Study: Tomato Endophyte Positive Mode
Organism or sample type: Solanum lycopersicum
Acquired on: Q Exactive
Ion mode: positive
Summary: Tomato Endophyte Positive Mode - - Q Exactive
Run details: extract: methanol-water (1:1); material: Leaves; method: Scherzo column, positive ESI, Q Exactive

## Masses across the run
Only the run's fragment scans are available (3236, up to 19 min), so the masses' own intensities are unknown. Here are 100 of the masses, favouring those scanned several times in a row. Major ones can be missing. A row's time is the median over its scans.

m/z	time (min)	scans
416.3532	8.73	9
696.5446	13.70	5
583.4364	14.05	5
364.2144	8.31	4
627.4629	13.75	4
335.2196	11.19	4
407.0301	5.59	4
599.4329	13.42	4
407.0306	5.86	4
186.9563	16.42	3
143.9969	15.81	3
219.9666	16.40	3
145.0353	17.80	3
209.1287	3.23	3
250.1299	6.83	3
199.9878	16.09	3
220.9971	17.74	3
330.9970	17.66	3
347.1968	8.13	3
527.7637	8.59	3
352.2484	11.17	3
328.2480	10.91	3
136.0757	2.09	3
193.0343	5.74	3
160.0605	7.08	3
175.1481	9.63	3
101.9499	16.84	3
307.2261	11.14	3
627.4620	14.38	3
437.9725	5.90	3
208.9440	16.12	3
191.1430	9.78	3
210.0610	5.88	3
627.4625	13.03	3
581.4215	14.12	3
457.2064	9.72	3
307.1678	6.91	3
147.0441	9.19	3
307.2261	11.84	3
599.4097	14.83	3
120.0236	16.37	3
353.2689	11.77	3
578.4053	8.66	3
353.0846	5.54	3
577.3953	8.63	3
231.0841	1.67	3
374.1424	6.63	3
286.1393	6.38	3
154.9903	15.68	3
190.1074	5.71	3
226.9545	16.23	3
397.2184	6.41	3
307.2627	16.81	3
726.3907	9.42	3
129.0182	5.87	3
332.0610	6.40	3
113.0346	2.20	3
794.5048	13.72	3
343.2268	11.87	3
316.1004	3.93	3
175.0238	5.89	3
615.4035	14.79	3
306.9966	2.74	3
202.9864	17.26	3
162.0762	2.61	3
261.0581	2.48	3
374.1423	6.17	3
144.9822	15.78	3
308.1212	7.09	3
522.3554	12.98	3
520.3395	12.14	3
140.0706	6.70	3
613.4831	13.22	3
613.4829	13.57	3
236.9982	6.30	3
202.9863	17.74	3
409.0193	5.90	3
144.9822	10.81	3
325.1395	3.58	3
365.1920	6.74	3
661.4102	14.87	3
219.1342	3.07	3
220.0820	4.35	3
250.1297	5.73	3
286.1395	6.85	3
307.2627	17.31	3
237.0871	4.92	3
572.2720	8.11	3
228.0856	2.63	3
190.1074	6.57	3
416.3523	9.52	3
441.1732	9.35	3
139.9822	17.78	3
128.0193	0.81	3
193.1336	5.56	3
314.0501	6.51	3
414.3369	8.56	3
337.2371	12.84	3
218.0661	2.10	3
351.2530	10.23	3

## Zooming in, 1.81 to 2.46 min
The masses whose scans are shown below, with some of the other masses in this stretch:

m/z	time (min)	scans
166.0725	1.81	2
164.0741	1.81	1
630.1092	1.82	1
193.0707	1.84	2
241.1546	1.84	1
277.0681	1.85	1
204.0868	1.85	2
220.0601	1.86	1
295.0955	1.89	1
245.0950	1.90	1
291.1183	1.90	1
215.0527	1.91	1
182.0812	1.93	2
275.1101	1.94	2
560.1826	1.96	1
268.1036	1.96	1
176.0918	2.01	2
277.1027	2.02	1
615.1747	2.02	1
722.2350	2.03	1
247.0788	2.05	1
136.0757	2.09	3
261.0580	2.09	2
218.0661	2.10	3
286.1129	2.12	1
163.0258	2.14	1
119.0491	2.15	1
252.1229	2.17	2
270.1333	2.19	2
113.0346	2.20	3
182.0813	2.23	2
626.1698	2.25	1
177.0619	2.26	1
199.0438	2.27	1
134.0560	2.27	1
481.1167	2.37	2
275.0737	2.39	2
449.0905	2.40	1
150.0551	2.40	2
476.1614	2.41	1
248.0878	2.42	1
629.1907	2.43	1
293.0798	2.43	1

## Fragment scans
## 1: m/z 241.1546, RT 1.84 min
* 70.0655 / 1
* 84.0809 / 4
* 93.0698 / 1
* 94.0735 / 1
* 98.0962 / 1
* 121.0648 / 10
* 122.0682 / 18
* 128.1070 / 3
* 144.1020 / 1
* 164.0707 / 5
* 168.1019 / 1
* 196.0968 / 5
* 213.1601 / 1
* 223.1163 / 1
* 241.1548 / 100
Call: Ion formula C12H21N2O3+; adduct and structure open.
Peak formulas, by exact mass:
m/z 241.1548 precursor
m/z 196.0968 C10H14NO3+
m/z 164.0707 C9H10NO2+
m/z 144.1020 C7H14NO2+
m/z 128.1070 C7H14NO+
m/z 121.0648 C8H9O+
m/z 98.0962 C6H12N+
m/z 84.0809 C5H10N+
m/z 70.0655 C4H8N+

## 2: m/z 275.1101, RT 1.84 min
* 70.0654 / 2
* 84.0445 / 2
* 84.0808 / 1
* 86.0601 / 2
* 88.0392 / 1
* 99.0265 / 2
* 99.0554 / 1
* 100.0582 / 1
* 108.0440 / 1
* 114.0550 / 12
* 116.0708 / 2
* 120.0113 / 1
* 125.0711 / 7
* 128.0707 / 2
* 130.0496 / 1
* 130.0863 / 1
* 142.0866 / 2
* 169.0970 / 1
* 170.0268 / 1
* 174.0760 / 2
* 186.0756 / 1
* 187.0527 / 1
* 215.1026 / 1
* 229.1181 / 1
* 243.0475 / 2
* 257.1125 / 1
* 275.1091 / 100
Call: Low-mass fragments fit 142.0866 C7H12NO2+, 130.0863 C6H12NO2+, 130.0496 C5H8NO3+, 128.0707 C6H10NO2+, 125.0711 C6H9N2O+, 116.0708 C5H10NO2+, 114.0550 C5H8NO2+, 99.0554 C4H7N2O+, 88.0392 C3H6NO2+, 86.0601 C4H8NO+, 84.0808 C5H10N+, 84.0445 C4H6NO+, 70.0654 C4H8N+. Formula candidates: C8H15N6O5+, score 0.15. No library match.

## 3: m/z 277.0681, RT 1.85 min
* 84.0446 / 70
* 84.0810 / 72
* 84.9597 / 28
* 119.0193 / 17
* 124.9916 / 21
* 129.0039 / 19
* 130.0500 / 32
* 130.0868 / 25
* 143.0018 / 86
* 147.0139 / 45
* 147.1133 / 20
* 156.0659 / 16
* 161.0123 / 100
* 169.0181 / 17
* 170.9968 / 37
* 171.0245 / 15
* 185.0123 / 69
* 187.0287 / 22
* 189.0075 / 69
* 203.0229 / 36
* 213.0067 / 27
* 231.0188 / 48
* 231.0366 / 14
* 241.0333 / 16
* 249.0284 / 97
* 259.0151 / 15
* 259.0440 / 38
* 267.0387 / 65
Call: Probably not a sample metabolite as such: calcium adduct ion, CaC6H18N2O6Na+.

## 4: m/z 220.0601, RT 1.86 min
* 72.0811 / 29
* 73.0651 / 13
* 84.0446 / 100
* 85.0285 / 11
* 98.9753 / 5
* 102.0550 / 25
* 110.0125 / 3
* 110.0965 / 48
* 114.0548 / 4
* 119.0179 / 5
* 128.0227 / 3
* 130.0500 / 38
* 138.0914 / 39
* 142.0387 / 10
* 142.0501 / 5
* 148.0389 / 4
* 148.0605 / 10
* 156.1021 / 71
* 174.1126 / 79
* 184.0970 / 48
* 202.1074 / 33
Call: Low-mass fragments fit 130.0500 C5H8NO3+, 102.0550 C4H8NO2+, 85.0285 C4H5O2+, 84.0446 C4H6NO+, 73.0651 C4H9O+. No confident formula. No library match.

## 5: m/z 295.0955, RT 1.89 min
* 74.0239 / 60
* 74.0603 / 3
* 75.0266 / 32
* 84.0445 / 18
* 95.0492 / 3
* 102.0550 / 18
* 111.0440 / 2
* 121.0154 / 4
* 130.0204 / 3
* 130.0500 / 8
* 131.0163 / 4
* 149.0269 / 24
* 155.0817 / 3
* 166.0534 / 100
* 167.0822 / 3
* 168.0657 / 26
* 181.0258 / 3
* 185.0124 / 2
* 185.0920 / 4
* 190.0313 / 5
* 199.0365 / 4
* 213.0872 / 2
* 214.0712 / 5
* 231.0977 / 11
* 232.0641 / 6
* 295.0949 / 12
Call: [M+H]+ of C10H18N2O6S; best candidate, uncertain: gamma-Glutamyl-methionine sulfoxide, C[S+]([O-])CCC(NC(=O)CCC(N)C(=O)O)C(=O)O. Likely class: Carboxylic acids and derivatives.
Candidates for C10H18N2O6S [M+H]+, with the chance of each:
gamma-Glutamyl-methionine sulfoxide, C[S+]([O-])CCC(NC(=O)CCC(N)C(=O)O)C(=O)O, p=0.54
C[S+]([O-])CCC(NC(=O)C(N)CCC(=O)O)C(=O)O, p=0.04
not listed, p=0.42
Peak formulas, by exact mass:
m/z 295.0949 precursor
m/z 232.0641 C9H14NO4S+
m/z 231.0977 C9H15N2O5+
m/z 214.0712 C9H12NO5+
m/z 185.0920 C8H13N2O3+
m/z 168.0657 C8H10NO3+
m/z 166.0534 C5H12NO3S+
m/z 149.0269 C5H9O3S+
m/z 131.0163 C5H7O2S+
m/z 130.0500 C5H8NO3+
m/z 102.0550 C4H8NO2+
m/z 84.0445 C4H6NO+
m/z 75.0266 C3H7S+
m/z 74.0239 C2H4NO2+

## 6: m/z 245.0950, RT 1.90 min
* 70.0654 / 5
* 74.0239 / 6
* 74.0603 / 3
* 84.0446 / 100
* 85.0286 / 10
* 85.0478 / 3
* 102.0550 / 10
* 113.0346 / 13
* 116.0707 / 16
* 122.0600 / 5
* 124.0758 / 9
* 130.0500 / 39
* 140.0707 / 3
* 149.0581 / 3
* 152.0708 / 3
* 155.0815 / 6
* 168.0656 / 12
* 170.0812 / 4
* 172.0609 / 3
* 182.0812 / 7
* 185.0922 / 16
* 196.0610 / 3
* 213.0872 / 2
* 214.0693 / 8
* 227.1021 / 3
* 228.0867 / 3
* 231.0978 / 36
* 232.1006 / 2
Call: Ion formula probably C10H17N2O3S+. Likely class: Carboxylic acids and derivatives.
Peak formulas, by exact mass:
m/z 185.0922 C8H13N2O3+
m/z 182.0812 C9H12NO3+
m/z 168.0656 C8H10NO3+
m/z 155.0815 C7H11N2O2+
m/z 130.0500 C5H8NO3+
m/z 124.0758 C7H10NO+
m/z 122.0600 C7H8NO+
m/z 116.0707 C5H10NO2+
m/z 113.0346 C4H5N2O2+
m/z 102.0550 C4H8NO2+
m/z 85.0286 C4H5O2+
m/z 84.0446 C4H6NO+
m/z 74.0239 C2H4NO2+
m/z 70.0654 C4H8N+

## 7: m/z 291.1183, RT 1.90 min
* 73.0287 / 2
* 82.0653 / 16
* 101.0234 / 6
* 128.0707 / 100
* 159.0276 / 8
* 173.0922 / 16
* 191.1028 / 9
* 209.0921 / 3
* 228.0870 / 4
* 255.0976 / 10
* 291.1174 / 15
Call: [M+H]+ of C11H18N2O7; best candidate, uncertain: N-succinyl-LL-2,6-diaminopimelic acid, NC(CCCC(NC(=O)CCC(=O)O)C(=O)O)C(=O)O. Likely class: Carboxylic acids and derivatives.
Candidates for C11H18N2O7 [M+H]+, with the chance of each:
N-succinyl-LL-2,6-diaminopimelic acid, NC(CCCC(NC(=O)CCC(=O)O)C(=O)O)C(=O)O, p=0.68
not listed, p=0.32
Peak formulas, by exact mass:
m/z 291.1174 precursor
m/z 255.0976 C11H15N2O5+
m/z 228.0870 C10H14NO5+
m/z 191.1028 C7H15N2O4+
m/z 173.0922 C7H13N2O3+
m/z 128.0707 C6H10NO2+
m/z 101.0234 C4H5O3+
m/z 82.0653 C5H8N+

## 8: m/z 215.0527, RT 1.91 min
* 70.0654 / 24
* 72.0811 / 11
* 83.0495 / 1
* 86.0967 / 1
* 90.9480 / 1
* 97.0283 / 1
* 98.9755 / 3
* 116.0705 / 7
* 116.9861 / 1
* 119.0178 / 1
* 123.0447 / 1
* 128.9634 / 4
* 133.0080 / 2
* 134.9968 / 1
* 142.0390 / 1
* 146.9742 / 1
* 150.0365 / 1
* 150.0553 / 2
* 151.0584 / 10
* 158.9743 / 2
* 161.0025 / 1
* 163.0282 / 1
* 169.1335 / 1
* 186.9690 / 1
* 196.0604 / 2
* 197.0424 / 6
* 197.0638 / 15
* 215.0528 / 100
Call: Neutral losses: H2O to 197.0424. No confident formula. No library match.

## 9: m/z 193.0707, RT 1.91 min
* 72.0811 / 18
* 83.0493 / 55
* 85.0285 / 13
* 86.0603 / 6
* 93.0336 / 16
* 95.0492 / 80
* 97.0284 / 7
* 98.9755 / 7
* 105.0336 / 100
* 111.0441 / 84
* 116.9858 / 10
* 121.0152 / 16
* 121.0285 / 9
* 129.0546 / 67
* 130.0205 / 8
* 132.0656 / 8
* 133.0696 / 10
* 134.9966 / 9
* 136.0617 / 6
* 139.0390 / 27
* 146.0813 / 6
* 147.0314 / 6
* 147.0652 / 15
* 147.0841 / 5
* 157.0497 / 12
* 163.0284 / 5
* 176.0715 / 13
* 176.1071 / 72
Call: Ion formula C7H13O6+; adduct and structure open. Likely class: Organooxygen compounds.
Peak formulas, by exact mass:
m/z 157.0497 C7H9O4+
m/z 147.0652 C6H11O4+
m/z 139.0390 C7H7O3+
m/z 129.0546 C6H9O3+
m/z 121.0285 C7H5O2+
m/z 111.0441 C6H7O2+
m/z 97.0284 C5H5O2+
m/z 95.0492 C6H7O+
m/z 93.0336 C6H5O+
m/z 85.0285 C4H5O2+
m/z 83.0493 C5H7O+

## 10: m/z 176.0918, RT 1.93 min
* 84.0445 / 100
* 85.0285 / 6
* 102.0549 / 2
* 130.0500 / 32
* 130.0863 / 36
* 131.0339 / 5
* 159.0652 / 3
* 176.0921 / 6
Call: [M+H]+ of C7H13NO4, probably Poly(gamma-ethyl L-glutamate), CCOC(=O)CCC(N)C(=O)O.
Candidates for C7H13NO4 [M+H]+, with the chance of each:
Poly(gamma-ethyl L-glutamate), CCOC(=O)CCC(N)C(=O)O, p=0.77
not listed, p=0.23
Peak formulas, by exact mass:
m/z 176.0921 precursor
m/z 131.0339 C5H7O4+
m/z 130.0863 C6H12NO2+
m/z 130.0500 C5H8NO3+
m/z 85.0285 C4H5O2+
m/z 84.0445 C4H6NO+

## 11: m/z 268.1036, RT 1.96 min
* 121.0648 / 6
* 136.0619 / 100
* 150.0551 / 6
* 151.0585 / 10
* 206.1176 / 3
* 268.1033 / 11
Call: [M+H]+ of C10H13N5O4, probably Adenosine, Nc1ncnc2c1ncn2C1OC(CO)C(O)C1O. Likely class: Purine nucleosides.
Candidates for C10H13N5O4 [M+H]+, with the chance of each:
Adenosine, Nc1ncnc2c1ncn2C1OC(CO)C(O)C1O, p=0.75
not listed, p=0.25
Peak formulas, by exact mass:
m/z 268.1033 precursor
m/z 150.0551 C8H8NO2+
m/z 136.0619 C5H6N5+ protonated adenine

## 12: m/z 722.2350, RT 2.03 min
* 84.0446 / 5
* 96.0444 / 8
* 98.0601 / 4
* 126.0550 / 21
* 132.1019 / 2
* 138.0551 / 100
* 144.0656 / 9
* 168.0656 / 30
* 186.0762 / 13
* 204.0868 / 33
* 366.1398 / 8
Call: Ion formula C26H44NO22+; adduct and structure open. Likely class: Organooxygen compounds.
Peak formulas, by exact mass:
m/z 366.1398 C14H24NO10+
m/z 204.0868 C8H14NO5+
m/z 186.0762 C8H12NO4+
m/z 168.0656 C8H10NO3+
m/z 144.0656 C6H10NO3+
m/z 138.0551 C7H8NO2+
m/z 126.0550 C6H8NO2+
m/z 98.0601 C5H8NO+
m/z 96.0444 C5H6NO+
m/z 84.0446 C4H6NO+

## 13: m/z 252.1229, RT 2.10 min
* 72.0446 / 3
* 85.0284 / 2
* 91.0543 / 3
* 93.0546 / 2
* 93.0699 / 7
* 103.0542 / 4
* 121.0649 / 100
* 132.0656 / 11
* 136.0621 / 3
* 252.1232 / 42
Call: Ion formula C13H18NO4+; adduct and structure open.
Peak formulas, by exact mass:
m/z 252.1232 precursor
m/z 132.0656 C5H10NO3+
m/z 121.0649 C8H9O+
m/z 103.0542 C8H7+
m/z 93.0699 C7H9+

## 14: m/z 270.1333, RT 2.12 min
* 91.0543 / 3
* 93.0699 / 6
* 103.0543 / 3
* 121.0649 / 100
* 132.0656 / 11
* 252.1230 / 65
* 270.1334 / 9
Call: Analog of 3-hydroxypentanoyl tyramine (CCC(O)CC(=O)NCCc1ccc(O)cc1); mass difference +31.9898, +O2. 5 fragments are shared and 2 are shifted. That gives C13H19NO5 ([M+H]+). Probably two more oxygens; the site is not known. The formula is firmer than the structure.
Peak formulas, by exact mass:
m/z 270.1334 precursor
m/z 252.1230 C13H18NO4+
m/z 132.0656 C5H10NO3+
m/z 121.0649 C8H9O+
m/z 103.0543 C8H7+
m/z 93.0699 C7H9+
m/z 91.0543 C7H7+

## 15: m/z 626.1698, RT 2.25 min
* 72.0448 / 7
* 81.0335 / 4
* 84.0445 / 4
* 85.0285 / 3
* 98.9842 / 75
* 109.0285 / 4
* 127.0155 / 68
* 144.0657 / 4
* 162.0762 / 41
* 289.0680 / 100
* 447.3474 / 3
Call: Low-mass fragments fit 72.0448 C3H6NO+. Formula candidates: C25H33NNaO16+, score 0.34; C20H37NO19P+, score 0.34. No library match.

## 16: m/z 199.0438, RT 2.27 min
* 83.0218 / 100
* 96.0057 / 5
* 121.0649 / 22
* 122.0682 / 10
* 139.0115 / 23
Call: [M+Na]+ of C4H8N4O4, probably Allantoic acid, NC(=O)NC(NC(N)=O)C(=O)O. Likely class: Carboxylic acids and derivatives.
Candidates for C4H8N4O4 [M+Na]+, with the chance of each:
Allantoic acid, NC(=O)NC(NC(N)=O)C(=O)O, p=0.84
not listed, p=0.16
Peak formulas, by exact mass:
m/z 139.0115 C3H4N2NaO3+
m/z 96.0057 C2H3NNaO2+

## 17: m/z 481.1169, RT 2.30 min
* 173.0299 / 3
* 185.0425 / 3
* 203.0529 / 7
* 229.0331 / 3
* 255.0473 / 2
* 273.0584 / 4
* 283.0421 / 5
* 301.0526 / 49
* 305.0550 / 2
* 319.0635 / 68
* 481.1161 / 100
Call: C16H26NaO15+; most likely C16H26O15 as [M+Na]+. No structure assigned.
Peak formulas, by exact mass:
m/z 481.1161 precursor
m/z 319.0635 C10H16NaO10+
m/z 301.0526 C10H14NaO9+
m/z 283.0421 C10H12NaO8+
m/z 273.0584 C9H14NaO8+
m/z 229.0331 C7H10NaO7+
m/z 203.0529 C6H12NaO6+
m/z 185.0425 C6H10NaO5+

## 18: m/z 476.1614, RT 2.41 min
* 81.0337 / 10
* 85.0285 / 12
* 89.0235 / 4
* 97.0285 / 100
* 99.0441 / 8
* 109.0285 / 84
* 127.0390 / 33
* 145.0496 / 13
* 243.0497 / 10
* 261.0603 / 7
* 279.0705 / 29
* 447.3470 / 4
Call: Comes out with scan 17, and the two masses fit one molecule, C16H26O15, as [M+Na]+ there and [M+NH4]+ here. The ion is then C16H30NO15+.
Candidates for C16H26O15 [M+NH4]+, with the chance of each:
O=C(O)CC(O)C(=O)OCC1(OC2OC(CO)C(O)C(O)C2O)OC(CO)C(O)C1O, p=0.11
O=C(O)CC(O)C(=O)OCC1OC(OC2(CO)OC(CO)C(O)C2O)C(O)C(O)C1O (in silico), p=0.08
O=C(O)CC(O)C(=O)OCC1OC(O)C(O)C(O)C1OC1OC(CO)C(O)C(O)C1O, p=0.07
not listed, p=0.74
Peak formulas, by exact mass:
m/z 279.0705 C10H15O9+
m/z 261.0603 C10H13O8+
m/z 243.0497 C10H11O7+
m/z 145.0496 C6H9O4+
m/z 127.0390 C6H7O3+
m/z 109.0285 C6H5O2+
m/z 99.0441 C5H7O2+
m/z 97.0285 C5H5O2+
m/z 89.0235 C3H5O3+
m/z 85.0285 C4H5O2+
m/z 81.0337 C5H5O+

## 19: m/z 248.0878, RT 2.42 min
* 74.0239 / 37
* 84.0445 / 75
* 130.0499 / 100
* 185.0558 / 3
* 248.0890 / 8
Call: C8H14N3O6+; most likely C8H13N3O6 as [M+H]+. No structure assigned. Likely class: Carboxylic acids and derivatives.
Candidates for C8H13N3O6 [M+H]+, with the chance of each:
NC(=O)CCC(NC(=O)C(N)C(=O)O)C(=O)O (in silico), p=0.20
not listed, p=0.80
Peak formulas, by exact mass:
m/z 248.0890 precursor
m/z 130.0499 C5H8NO3+
m/z 84.0445 C4H6NO+
m/z 74.0239 C2H4NO2+

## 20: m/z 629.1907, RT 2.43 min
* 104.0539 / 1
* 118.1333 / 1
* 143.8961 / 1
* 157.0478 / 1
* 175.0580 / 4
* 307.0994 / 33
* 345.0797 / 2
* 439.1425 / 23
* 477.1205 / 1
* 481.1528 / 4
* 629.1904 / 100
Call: C22H38NaO19+; most likely C22H38O19 as [M+Na]+. No structure assigned. Likely class: Organooxygen compounds.
Candidates for C22H38O19 [M+Na]+, with the chance of each:
COC1C(C(=O)O)OC(OC2C(OC3COC(OC(CO)C(O)C(O)CO)C(O)C3O)OCC(O)C2O)C(O)C1O, p=0.45
not listed, p=0.55
Peak formulas, by exact mass:
m/z 629.1904 precursor
m/z 481.1528 C17H30NaO14+
m/z 439.1425 C15H28NaO13+
m/z 345.0797 C12H18NaO10+
m/z 307.0994 C10H20NaO9+
m/z 175.0580 C5H12NaO5+

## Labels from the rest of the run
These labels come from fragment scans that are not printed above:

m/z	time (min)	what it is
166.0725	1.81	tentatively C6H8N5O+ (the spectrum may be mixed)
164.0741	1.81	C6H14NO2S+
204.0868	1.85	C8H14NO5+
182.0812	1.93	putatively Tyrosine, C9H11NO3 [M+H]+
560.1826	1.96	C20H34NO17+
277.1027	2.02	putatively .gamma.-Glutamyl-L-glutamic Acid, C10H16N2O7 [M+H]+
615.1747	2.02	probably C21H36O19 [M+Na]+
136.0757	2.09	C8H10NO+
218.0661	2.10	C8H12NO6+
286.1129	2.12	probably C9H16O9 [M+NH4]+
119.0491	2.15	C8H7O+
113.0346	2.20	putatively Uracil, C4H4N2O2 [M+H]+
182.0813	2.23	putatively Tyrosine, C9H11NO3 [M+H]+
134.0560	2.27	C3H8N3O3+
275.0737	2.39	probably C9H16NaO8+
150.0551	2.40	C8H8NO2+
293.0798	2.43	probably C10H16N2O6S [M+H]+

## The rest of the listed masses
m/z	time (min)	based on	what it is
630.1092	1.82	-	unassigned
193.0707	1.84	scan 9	C7H13O6+
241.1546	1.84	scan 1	C12H21N2O3+
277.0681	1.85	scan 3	probably a calcium adduct ion
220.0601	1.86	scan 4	unassigned
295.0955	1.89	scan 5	tentatively gamma-Glutamyl-methionine sulfoxide, C10H18N2O6S [M+H]+
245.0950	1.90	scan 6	tentatively C10H17N2O3S+
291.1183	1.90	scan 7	tentatively N-succinyl-LL-2,6-diaminopimelic acid, C11H18N2O7 [M+H]+
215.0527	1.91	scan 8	unassigned
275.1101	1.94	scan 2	unassigned
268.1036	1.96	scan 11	likely Adenosine, C10H13N5O4 [M+H]+
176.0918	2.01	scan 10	likely Poly(gamma-ethyl L-glutamate), C7H13NO4 [M+H]+
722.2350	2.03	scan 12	C26H44NO22+
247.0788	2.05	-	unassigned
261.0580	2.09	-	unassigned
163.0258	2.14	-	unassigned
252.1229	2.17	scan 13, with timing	probably [M+H-H2O]+ of the molecule that gives 270.1333 (C13H19NO5)
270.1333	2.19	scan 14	probably C13H19NO5 [M+H]+
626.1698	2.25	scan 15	unassigned
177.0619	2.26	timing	probably [M+H]+ of the molecule that gives 199.0438 (likely Allantoic acid)
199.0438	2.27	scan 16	likely Allantoic acid, C4H8N4O4 [M+Na]+
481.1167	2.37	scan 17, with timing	probably [M+Na]+ of the molecule that gives 476.1614 (C16H26O15)
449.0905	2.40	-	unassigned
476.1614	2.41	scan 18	probably C16H26O15 [M+NH4]+
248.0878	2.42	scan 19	probably C8H13N3O6 [M+H]+
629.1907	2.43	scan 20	probably C22H38O19 [M+Na]+

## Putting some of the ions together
- At 2.19 min, 2 masses probably come from one molecule, C13H19NO5: 270.1333 [M+H]+ and 252.1229 [M+H-H2O]+.
- At 2.27 min, 2 masses probably come from one molecule, likely Allantoic acid (C4H8N4O4): 199.0438 [M+Na]+ and 177.0619 [M+H]+.
- At 2.41 min, 2 masses probably come from one molecule, C16H26O15: 476.1614 [M+NH4]+ and 481.1167 [M+Na]+.